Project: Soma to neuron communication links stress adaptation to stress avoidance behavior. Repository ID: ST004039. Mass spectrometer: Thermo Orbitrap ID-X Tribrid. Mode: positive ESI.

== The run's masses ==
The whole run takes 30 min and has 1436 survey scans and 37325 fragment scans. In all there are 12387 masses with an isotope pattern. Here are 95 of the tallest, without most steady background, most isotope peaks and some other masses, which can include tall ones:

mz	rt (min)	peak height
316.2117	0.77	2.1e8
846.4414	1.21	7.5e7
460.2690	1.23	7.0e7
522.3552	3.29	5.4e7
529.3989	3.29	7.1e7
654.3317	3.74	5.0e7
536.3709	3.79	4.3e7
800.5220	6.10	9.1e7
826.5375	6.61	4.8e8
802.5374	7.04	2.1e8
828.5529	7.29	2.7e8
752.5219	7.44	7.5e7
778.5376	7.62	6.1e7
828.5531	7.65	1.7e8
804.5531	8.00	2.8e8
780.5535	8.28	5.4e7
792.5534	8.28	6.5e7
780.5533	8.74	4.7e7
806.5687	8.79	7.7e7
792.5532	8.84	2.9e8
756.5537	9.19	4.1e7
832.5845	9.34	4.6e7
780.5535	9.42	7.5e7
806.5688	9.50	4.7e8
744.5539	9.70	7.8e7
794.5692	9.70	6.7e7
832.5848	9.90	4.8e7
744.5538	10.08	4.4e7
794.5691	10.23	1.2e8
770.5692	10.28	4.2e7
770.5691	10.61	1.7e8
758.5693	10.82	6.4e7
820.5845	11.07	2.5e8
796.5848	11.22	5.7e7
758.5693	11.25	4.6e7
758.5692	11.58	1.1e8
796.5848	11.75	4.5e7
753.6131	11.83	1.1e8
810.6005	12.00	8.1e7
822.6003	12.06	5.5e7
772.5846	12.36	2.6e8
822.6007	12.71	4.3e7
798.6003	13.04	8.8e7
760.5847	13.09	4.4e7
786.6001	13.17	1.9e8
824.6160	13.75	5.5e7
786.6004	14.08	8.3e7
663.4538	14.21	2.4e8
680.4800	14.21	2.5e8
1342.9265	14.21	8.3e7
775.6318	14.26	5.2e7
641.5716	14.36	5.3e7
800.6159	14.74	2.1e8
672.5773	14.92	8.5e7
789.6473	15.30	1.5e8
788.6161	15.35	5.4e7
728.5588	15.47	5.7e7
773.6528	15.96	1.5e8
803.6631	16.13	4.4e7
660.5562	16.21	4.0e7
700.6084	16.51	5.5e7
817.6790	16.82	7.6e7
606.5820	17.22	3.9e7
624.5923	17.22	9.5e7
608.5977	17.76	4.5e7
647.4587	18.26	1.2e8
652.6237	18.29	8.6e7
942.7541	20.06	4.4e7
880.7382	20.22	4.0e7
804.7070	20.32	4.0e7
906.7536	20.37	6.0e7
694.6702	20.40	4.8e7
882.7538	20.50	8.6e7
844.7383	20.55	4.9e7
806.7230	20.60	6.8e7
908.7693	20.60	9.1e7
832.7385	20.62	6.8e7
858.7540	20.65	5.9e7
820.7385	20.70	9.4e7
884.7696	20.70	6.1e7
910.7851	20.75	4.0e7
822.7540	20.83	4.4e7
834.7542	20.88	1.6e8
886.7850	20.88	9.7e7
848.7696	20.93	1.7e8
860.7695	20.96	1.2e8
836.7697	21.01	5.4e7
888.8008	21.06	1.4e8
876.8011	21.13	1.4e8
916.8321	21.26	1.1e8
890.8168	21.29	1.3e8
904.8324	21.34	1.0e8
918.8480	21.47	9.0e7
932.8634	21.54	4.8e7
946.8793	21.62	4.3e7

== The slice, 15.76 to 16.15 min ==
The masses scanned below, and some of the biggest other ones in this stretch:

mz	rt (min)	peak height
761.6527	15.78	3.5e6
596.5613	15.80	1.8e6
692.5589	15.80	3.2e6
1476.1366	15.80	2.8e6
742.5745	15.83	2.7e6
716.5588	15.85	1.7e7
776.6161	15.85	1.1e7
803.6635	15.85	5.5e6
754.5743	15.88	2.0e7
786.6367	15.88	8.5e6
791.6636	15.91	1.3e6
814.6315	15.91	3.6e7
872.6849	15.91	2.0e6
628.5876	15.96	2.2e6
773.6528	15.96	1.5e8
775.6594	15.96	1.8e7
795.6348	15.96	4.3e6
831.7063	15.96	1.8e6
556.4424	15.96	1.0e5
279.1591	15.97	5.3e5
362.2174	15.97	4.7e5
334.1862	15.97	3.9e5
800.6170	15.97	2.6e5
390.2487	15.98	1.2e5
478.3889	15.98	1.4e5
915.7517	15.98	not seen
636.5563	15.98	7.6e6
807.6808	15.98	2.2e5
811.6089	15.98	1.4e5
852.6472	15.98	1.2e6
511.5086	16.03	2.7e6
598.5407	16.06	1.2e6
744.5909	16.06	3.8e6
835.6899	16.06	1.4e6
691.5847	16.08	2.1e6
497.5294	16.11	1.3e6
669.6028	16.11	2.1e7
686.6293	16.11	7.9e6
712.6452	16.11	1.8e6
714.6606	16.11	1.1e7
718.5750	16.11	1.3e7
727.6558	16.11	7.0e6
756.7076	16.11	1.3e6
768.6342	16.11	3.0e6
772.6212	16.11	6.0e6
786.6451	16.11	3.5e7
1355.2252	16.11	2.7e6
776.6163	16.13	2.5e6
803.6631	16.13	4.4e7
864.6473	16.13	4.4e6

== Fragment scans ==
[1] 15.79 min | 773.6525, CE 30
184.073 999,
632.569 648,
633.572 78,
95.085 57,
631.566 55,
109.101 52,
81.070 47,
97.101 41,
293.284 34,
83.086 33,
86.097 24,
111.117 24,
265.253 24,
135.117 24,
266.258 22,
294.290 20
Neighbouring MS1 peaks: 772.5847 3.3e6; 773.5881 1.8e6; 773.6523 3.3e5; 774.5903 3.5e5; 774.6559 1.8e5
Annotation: Lipid SM 39:1;O2 (C44H89N2O6P, [M+H]+); chains and positions are not fixed.
Peak formulas, by exact mass: 81.070: C6H9+; 95.085: C7H11+; 97.101: C7H13+; 109.101: C8H13+; 184.073: C5H15NO4P+

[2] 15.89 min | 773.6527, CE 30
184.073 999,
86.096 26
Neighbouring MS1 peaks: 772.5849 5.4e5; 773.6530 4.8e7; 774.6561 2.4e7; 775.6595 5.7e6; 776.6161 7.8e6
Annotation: Lipid SM 39:1;O2 (C44H89N2O6P, [M+H]+); chains and positions are not fixed.
Peak formulas, by exact mass: 184.073: C5H15NO4P+

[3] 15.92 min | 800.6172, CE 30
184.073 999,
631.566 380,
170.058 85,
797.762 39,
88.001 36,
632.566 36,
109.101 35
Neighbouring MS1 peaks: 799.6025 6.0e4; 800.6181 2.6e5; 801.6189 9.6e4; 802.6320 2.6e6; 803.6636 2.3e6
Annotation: Ion formula C45H87NO8P+; adduct and structure open.
Peak formulas, by exact mass: 170.058: C4H13NO4P+; 184.073: C5H15NO4P+; 631.566: C41H75O4+

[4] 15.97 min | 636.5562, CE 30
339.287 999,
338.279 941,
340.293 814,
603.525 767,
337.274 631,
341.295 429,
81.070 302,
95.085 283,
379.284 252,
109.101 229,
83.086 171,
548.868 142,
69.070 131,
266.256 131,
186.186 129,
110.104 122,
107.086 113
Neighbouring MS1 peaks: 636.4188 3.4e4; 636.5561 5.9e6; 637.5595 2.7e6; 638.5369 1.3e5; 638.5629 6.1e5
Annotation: Ion formula C39H74NO5+; adduct and structure open.

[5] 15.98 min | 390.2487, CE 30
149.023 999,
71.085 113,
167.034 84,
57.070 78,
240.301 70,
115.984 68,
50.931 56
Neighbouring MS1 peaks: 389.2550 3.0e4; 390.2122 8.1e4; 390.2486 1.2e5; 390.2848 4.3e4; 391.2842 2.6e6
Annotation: By mass alone: 71.085 C5H11+, 57.070 C4H9+. No confident formula. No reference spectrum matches. The spectrum may be mixed.

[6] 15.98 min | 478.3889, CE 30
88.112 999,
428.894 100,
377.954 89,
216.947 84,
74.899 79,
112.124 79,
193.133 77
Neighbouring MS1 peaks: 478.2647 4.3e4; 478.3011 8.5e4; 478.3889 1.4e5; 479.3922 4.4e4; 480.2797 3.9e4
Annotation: Tentative composition C29H52NO4+.
Peak formulas, by exact mass: 88.112: C5H14N+

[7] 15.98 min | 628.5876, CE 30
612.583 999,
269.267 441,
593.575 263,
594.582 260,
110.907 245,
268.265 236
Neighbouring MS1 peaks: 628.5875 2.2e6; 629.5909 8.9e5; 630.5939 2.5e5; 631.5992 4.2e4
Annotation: Tentative composition C38H78NO5+. Some main peaks are unassigned, so the spectrum may be mixed.

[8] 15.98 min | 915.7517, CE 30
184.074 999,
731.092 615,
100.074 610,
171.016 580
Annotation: Ion C52H104N2O8P+, likely [M+NH4]+ of C52H100NO8P; structure open.
Peak formulas, by exact mass: 171.016: C2H8N2O5P+; 184.074: C5H15NO4P+

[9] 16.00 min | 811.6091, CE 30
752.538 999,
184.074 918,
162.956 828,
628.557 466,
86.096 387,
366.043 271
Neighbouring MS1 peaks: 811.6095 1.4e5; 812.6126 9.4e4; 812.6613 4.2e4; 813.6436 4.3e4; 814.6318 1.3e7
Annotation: This mass peaks at the same time as that of scan 1, and the two masses fit one molecule, C44H89N2O6P, as [M+H]+ there and [M+K]+ here. So this ion is probably C44H89KN2O6P+.
Peak formulas, by exact mass: 86.096: C5H12N+; 162.956: C2H5KO4P+

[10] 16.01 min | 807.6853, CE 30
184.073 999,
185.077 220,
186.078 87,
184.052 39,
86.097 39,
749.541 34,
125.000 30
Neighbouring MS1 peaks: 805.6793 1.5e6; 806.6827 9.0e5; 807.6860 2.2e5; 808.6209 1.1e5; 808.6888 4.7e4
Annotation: Tentative composition C45H94N2O7P+. The selected precursor is its M+2 isotope peak.

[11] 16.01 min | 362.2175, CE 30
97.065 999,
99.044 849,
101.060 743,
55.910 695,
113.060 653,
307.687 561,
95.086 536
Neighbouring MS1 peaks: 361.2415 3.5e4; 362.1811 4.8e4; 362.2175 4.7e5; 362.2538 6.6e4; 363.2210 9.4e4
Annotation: Ion formula C17H32NO7+; adduct and structure open.
Peak formulas, by exact mass: 95.086: C7H11+; 97.065: C6H9O+; 99.044: C5H7O2+; 101.060: C5H9O2+; 113.060: C6H9O2+
Chance of each structure for C17H28O7 [M+NH4]+: [6-oxo-6-(2-prop-2-enoyloxyethoxy)hexyl] 6-hydroxyhexanoate, C=CC(=O)OCCOC(=O)CCCCCOC(=O)CCCCCO 0.11; C=CC(=O)OCCCOC(C1COC(C)(C)O1)C1COC(C)(C)O1 0.04; something else 0.85

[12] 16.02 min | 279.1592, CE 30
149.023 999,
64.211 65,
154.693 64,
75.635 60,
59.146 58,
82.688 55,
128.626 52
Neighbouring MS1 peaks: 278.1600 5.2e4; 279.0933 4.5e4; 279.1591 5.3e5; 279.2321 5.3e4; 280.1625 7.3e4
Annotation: Ion C16H23O4+, likely [M+H]+ of C16H22O4; structure open. Class: Benzene and substituted derivatives. This scan alone may not settle the call.
Peak formulas, by exact mass: 149.023: C8H5O3+
Chance of each structure for C16H22O4 [M+H]+: Dibutyl phthalate, CCCCOC(=O)c1ccccc1C(=O)OCCCC 0.29; Diisobutyl phthalate, CC(C)COC(=O)c1ccccc1C(=O)OCC(C)C 0.13; Octyl hydrogen phthalate, CCCCCCCCOC(=O)c1ccccc1C(=O)O 0.03; something else 0.55

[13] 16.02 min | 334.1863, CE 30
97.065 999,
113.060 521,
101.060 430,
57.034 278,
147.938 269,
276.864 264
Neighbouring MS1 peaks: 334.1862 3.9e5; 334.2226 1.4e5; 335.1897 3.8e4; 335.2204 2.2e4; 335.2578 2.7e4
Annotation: Tentative composition C15H28NO7+. This scan alone may not settle the call.
Peak formulas, by exact mass: 57.034: C3H5O+; 97.065: C6H9O+; 101.060: C5H9O2+; 113.060: C6H9O2+

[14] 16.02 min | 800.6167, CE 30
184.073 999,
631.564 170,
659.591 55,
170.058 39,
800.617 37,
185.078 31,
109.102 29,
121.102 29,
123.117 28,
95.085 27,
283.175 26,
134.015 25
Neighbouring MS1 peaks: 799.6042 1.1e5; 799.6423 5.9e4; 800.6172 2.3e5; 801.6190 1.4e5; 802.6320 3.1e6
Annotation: Ion formula C45H87NO8P+; adduct and structure open.
Peak formulas, by exact mass: 184.073: C5H15NO4P+; 631.564: C41H75O4+; 800.617: C45H87NO8P+ (precursor)

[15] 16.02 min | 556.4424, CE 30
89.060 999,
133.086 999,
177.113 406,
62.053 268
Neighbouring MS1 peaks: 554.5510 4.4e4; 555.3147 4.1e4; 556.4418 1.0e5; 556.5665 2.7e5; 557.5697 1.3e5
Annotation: [M+NH4]+ of C28H58O9; a weak lead is Octaethylene glycol monododecyl ether, CCCCCCCCCCCCOCCOCCOCCOCCOCCOCCOCCOCCO or something close to it. The spectrum may be mixed.
Peak formulas, by exact mass: 89.060: C4H9O2+; 133.086: C6H13O3+
Chance of each structure for C28H58O9 [M+NH4]+: Octaethylene glycol monododecyl ether, CCCCCCCCCCCCOCCOCCOCCOCCOCCOCCOCCOCCO 0.45; something else 0.55

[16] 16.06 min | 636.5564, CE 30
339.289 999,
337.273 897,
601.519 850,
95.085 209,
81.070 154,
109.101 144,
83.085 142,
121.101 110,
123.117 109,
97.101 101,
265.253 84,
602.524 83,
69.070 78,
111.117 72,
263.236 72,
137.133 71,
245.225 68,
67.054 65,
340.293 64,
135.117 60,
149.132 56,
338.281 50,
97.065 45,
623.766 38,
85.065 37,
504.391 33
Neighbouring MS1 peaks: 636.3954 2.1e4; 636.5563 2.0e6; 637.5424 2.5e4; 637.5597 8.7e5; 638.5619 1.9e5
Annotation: Level 3: DG 18:1_18:2 | C39H70O5 | [M+NH4]+.
Peak formulas, by exact mass: 67.054: C5H7+; 69.070: C5H9+; 81.070: C6H9+; 83.085: C6H11+; 95.085: C7H11+; 97.065: C6H9O+; 97.101: C7H13+; 109.101: C8H13+; 111.117: C8H15+; 121.101: C9H13+; 123.117: C9H15+; 135.117: C10H15+; 137.133: C10H17+; 149.132: C11H17+; 263.236: C18H31O+; 265.253: C18H33O+; 337.273: C21H37O3+; 339.289: C21H39O3+; 601.519: C39H69O4+

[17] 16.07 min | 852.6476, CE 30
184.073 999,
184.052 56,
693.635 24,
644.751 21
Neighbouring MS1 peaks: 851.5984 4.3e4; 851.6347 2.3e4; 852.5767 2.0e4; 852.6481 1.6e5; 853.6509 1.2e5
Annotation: Ion C49H91NO8P+, likely [M+H]+ of C49H90NO8P; structure open.
Peak formulas, by exact mass: 184.073: C5H15NO4P+

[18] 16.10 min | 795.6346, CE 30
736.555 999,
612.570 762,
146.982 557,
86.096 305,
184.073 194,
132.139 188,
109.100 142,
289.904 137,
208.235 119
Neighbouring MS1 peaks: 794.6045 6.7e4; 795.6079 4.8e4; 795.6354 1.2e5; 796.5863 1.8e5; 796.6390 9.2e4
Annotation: This mass peaks at the same time as that of scan 1, and together they fit one molecule, C44H89N2O6P, as [M+H]+ there and [M+Na]+ here. So this ion is probably C44H89N2NaO6P+.
Peak formulas, by exact mass: 86.096: C5H12N+; 109.100: C8H13+; 132.139: C7H18NO+; 146.982: C2H5NaO4P+; 612.570: C41H74NO2+

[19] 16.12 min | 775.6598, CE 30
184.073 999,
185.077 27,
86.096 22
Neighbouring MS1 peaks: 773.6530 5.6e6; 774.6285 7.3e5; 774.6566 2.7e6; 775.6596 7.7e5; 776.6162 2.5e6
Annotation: A weak lead: SM 39:1;O2, C44H89N2O6P, [M+H]+. The selected precursor is its M+2 isotope peak.

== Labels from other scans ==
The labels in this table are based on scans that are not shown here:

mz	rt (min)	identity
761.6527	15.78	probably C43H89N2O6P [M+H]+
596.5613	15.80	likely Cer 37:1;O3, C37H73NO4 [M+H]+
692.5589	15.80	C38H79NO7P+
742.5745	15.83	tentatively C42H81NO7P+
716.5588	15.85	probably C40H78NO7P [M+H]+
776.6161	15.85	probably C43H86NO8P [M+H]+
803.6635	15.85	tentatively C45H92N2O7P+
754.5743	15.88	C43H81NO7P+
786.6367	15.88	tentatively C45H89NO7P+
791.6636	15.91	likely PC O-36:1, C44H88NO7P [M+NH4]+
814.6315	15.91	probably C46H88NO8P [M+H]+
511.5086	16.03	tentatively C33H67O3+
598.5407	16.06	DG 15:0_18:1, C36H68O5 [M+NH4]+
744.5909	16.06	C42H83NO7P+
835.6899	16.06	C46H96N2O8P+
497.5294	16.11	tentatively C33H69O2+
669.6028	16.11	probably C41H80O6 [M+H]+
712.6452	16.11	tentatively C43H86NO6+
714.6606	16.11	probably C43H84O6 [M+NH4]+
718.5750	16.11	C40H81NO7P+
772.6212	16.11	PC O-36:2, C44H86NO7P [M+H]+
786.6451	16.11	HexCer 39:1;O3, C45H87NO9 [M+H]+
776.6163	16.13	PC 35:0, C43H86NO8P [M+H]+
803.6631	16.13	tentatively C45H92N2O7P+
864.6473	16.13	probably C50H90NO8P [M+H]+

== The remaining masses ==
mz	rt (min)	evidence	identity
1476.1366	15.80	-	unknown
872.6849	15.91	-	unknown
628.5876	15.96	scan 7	tentatively C38H78NO5+ (the spectrum may be mixed)
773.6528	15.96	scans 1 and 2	SM 39:1;O2, C44H89N2O6P [M+H]+
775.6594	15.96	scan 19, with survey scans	probably an isotope peak of 773.6528
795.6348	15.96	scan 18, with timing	probably [M+Na]+ of the molecule that gives 773.6528 (SM 39:1;O2)
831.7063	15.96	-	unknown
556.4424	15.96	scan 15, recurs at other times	tentatively Octaethylene glycol monododecyl ether or an isomer, C28H58O9 [M+NH4]+ (the spectrum may be mixed), usually a lab contaminant (perhaps background, or a peak's tail)
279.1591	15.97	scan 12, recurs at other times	probably C16H22O4 [M+H]+ (perhaps background, or a peak's tail)
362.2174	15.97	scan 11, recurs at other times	C17H32NO7+ (perhaps background, or a peak's tail)
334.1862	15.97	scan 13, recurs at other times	tentatively C15H28NO7+ (perhaps background, or a peak's tail)
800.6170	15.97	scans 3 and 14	C45H87NO8P+
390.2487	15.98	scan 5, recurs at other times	unknown (perhaps background, or a peak's tail)
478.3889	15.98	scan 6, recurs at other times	tentatively C29H52NO4+ (perhaps background, or a peak's tail)
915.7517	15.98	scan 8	probably C52H100NO8P [M+NH4]+ (not in the survey scan, so doubtful)
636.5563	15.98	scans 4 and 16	DG 18:1_18:2, C39H70O5 [M+NH4]+
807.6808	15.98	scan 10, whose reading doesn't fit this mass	unknown
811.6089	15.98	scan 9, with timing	probably [M+K]+ of the molecule that gives 773.6528 (SM 39:1;O2)
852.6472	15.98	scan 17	probably C49H90NO8P [M+H]+
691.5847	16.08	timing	probably [M+Na]+ of the molecule that gives 669.6028 (C41H80O6)
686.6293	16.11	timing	probably [M+NH4]+ of the molecule that gives 669.6028 (C41H80O6)
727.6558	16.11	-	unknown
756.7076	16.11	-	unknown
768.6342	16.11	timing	probably [M+H-H2O]+ of the molecule that gives 786.6451 (HexCer 39:1;O3)
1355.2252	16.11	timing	probably [2M+NH4]+ of the molecule that gives 669.6028 (C41H80O6)

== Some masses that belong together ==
- At 15.96 min, 3 masses probably come from one molecule, SM 39:1;O2 (C44H89N2O6P): 773.6528 [M+H]+, 795.6348 [M+Na]+ and 811.6089 [M+K]+.
- At 16.11 min, 2 masses probably come from one molecule, HexCer 39:1;O3 (C45H87NO9): 786.6451 [M+H]+ and 768.6342 [M+H-H2O]+.
- At 16.11 min, 4 masses probably come from one molecule, C41H80O6: 669.6028 [M+H]+, 691.5847 [M+Na]+, 686.6293 [M+NH4]+ and 1355.2252 [2M+NH4]+.